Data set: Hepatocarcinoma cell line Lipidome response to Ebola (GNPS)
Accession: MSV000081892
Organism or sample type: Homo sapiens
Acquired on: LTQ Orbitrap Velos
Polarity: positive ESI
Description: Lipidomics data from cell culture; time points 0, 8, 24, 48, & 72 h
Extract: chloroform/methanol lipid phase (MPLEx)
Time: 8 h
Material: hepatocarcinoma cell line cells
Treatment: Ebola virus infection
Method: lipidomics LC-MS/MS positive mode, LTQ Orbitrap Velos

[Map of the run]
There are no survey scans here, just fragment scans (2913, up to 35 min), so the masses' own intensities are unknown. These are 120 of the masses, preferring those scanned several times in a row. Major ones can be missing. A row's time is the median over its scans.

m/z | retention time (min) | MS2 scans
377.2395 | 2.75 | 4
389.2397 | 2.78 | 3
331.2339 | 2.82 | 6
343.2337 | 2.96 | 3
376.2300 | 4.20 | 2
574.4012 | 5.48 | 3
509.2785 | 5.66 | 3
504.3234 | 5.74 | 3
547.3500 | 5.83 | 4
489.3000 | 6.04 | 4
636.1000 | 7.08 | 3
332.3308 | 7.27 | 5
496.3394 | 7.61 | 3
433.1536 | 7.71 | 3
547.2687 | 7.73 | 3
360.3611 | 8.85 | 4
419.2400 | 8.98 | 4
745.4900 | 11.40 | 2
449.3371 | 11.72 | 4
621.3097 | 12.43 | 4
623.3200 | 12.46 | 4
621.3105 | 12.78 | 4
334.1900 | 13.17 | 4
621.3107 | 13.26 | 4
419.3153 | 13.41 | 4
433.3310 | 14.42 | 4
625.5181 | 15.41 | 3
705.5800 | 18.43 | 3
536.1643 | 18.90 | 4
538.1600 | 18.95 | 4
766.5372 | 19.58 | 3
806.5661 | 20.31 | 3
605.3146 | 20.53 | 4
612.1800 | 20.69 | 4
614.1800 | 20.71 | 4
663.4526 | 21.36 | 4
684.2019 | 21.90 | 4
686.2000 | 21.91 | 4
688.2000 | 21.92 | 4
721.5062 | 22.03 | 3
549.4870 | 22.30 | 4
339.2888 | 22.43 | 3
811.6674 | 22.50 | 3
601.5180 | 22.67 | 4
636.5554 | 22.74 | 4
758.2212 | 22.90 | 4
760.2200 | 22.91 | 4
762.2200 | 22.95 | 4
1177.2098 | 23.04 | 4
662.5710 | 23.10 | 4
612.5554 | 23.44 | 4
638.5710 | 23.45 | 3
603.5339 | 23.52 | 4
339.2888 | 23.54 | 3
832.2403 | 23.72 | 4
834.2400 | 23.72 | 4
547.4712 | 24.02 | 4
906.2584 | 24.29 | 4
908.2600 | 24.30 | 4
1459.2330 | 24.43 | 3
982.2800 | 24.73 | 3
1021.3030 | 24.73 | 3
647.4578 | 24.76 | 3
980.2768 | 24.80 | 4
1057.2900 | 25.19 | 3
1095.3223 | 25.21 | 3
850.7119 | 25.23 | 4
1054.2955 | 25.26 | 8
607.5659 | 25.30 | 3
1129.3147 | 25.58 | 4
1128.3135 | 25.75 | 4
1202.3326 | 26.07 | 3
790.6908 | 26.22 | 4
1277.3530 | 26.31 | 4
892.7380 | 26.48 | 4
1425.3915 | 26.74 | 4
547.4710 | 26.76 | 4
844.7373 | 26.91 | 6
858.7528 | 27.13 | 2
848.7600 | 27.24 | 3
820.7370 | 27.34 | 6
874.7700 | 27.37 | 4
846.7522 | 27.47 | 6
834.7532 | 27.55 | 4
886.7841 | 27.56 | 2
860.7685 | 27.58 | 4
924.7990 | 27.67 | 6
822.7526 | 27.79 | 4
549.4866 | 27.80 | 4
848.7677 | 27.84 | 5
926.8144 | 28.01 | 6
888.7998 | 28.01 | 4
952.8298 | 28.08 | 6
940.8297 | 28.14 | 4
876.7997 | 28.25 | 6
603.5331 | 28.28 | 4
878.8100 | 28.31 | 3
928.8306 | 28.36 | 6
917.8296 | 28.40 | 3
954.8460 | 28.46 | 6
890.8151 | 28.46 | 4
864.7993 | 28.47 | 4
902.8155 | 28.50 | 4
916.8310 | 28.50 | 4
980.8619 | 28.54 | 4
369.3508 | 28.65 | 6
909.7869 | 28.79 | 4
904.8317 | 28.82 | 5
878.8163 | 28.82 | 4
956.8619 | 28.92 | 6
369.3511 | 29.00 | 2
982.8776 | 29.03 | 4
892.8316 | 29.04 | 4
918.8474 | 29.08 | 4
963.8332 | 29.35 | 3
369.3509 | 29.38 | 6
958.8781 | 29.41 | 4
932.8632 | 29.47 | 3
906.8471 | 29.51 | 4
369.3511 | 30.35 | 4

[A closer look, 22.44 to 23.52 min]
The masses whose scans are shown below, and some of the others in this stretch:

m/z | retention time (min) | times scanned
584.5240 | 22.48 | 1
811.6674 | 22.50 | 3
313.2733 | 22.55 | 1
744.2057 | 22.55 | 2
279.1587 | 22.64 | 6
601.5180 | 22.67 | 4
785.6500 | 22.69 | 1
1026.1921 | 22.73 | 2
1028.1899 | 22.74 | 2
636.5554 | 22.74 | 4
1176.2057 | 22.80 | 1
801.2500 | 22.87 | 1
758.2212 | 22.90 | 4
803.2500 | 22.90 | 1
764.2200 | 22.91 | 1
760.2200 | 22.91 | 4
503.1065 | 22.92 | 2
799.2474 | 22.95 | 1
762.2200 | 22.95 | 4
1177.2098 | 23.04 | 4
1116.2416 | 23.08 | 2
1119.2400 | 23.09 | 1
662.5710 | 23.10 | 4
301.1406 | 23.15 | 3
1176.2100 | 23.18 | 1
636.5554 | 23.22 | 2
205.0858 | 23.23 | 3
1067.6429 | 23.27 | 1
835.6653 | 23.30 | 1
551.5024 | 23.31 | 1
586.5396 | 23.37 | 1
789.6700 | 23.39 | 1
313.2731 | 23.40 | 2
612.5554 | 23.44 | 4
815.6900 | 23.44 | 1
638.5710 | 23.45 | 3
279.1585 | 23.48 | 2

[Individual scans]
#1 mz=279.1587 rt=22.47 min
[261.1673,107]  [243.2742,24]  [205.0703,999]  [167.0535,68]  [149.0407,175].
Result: The ion is C16H23O4+. This scan alone may not settle the call. Some main peaks are unassigned, so the spectrum may be mixed.

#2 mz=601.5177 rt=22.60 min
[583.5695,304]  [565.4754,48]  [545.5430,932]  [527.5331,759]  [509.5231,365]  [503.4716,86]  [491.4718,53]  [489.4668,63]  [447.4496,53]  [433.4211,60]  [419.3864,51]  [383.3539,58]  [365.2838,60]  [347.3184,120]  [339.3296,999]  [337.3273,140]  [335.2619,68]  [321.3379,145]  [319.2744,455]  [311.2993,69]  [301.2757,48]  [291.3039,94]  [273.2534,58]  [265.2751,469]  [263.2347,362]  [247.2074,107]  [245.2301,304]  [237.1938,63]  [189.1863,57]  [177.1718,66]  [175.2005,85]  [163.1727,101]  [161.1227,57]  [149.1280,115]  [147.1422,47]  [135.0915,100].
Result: Ion formula probably C39H69O4+. Some main peaks are unassigned, so the spectrum may be mixed.

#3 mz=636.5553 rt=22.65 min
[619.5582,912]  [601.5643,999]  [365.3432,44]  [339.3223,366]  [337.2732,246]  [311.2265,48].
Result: Ion formula probably C39H74NO5+. Some main peaks are unassigned, so the spectrum may be mixed.

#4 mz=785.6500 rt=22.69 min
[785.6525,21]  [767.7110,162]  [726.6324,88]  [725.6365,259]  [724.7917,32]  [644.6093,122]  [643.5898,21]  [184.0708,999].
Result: The ion is C45H90N2O6P+.

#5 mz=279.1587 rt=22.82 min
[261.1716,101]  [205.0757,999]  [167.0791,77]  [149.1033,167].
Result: The ion is C16H23O4+. This scan alone may not settle the call. Some main peaks are unassigned, so the spectrum may be mixed.

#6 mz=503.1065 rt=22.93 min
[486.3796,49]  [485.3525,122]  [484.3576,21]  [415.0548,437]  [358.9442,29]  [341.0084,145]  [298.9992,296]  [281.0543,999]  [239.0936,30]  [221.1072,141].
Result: Reads as siloxane background ion. This scan alone may not settle the call. Confidence 0.93.

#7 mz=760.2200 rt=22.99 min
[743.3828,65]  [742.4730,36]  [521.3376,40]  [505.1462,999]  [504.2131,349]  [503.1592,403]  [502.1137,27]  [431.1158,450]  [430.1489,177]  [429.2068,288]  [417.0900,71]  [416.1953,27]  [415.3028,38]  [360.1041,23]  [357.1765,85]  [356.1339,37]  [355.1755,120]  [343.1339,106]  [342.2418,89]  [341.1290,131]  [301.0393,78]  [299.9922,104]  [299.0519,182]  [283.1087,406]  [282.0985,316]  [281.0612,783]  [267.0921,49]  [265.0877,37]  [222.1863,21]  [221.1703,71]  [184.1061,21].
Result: Reads as siloxane background ion. This scan alone may not settle the call. Confidence 0.93.

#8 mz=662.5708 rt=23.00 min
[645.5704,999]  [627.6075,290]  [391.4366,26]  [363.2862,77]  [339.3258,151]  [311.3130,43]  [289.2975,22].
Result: Ion formula probably C41H76NO5+. Confidence 0.71.
Assigned peaks: 339.3258 C22H43O2+; 645.5704 C41H75NO4+•

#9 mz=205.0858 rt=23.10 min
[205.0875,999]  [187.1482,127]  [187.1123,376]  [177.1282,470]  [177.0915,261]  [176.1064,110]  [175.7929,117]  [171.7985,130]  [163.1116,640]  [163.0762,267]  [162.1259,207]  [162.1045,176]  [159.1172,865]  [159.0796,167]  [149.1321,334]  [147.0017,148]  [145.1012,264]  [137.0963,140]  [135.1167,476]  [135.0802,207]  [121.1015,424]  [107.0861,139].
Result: The ion is C12H13O3+. This scan alone may not settle the call.

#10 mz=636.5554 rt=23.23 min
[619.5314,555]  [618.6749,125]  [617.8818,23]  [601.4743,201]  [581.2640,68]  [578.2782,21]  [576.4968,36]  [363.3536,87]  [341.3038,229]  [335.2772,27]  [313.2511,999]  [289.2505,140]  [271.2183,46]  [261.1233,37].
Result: Ion formula probably C39H74NO5+.

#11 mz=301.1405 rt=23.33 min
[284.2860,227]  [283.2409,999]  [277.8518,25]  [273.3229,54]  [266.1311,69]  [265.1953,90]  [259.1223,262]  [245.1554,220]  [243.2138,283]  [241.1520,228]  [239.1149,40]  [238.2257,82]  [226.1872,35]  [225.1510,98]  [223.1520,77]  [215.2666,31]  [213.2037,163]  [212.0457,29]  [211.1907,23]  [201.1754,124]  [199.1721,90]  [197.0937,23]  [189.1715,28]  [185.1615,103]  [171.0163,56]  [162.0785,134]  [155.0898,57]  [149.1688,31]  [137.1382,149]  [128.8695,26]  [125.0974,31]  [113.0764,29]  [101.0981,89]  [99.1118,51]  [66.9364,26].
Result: Ion formula probably C16H22NaO4+. This scan alone may not settle the call. Some main peaks are unassigned, so the spectrum may be mixed.

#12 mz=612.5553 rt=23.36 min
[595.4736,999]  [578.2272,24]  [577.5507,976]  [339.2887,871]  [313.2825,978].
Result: Ion formula probably C37H74NO5+. Some main peaks are unassigned, so the spectrum may be mixed.

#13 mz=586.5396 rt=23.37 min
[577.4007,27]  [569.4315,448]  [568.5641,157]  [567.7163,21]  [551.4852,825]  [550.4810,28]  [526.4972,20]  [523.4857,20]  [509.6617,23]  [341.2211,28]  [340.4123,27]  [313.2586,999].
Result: Ion formula probably C35H72NO5+. This scan alone may not settle the call.

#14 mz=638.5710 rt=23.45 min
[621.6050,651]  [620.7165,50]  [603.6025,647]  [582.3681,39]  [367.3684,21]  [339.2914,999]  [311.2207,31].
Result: The ion is C39H76NO5+. Some main peaks are unassigned, so the spectrum may be mixed.

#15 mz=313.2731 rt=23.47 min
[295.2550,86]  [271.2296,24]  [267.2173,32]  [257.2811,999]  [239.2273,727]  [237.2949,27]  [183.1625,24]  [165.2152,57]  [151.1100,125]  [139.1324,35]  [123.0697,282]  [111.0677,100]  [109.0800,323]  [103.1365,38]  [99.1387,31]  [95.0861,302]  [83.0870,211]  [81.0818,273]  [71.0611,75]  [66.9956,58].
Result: Ion formula probably C19H37O3+. Possibly formed in the source. Some main peaks are unassigned, so the spectrum may be mixed.

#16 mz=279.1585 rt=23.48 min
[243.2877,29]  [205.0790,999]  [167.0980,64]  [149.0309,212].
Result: The ion is C16H23O4+. This scan alone may not settle the call. Some main peaks are unassigned, so the spectrum may be mixed.

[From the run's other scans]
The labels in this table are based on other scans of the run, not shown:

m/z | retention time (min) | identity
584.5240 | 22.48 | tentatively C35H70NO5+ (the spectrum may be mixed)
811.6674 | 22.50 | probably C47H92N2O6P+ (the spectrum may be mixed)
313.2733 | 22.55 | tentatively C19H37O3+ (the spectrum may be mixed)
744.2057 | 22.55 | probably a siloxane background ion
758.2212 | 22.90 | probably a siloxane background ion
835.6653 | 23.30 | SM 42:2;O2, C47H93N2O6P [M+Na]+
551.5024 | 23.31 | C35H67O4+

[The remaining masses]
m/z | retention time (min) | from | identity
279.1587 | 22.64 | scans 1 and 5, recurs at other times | probably C16H23O4+ (the spectrum may be mixed) (perhaps background, or a peak's tail)
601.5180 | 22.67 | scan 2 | tentatively C39H69O4+ (the spectrum may be mixed)
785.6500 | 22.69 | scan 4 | probably C45H90N2O6P+
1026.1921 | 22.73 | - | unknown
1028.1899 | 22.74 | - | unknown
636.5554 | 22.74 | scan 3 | tentatively C39H74NO5+ (the spectrum may be mixed)
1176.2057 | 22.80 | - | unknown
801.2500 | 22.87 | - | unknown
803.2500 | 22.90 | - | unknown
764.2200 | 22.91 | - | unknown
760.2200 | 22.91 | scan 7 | probably a siloxane background ion
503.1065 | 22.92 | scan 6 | probably a siloxane background ion
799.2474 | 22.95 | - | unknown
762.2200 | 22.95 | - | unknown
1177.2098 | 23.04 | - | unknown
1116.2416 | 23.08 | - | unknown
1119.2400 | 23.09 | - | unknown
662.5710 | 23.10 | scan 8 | tentatively C41H76NO5+
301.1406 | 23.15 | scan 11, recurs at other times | tentatively C16H22NaO4+ (the spectrum may be mixed) (perhaps background, or a peak's tail)
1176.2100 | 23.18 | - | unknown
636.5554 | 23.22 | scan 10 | tentatively C39H74NO5+
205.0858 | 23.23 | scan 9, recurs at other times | probably C12H13O3+ (perhaps background, or a peak's tail)
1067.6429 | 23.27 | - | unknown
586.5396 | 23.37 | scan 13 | tentatively C35H72NO5+
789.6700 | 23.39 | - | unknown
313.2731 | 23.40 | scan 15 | tentatively C19H37O3+ (the spectrum may be mixed)
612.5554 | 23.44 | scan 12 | tentatively C37H74NO5+ (the spectrum may be mixed)
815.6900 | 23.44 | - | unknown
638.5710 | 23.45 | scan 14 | probably C39H76NO5+ (the spectrum may be mixed)
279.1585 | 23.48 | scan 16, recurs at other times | probably C16H23O4+ (the spectrum may be mixed) (perhaps background, or a peak's tail)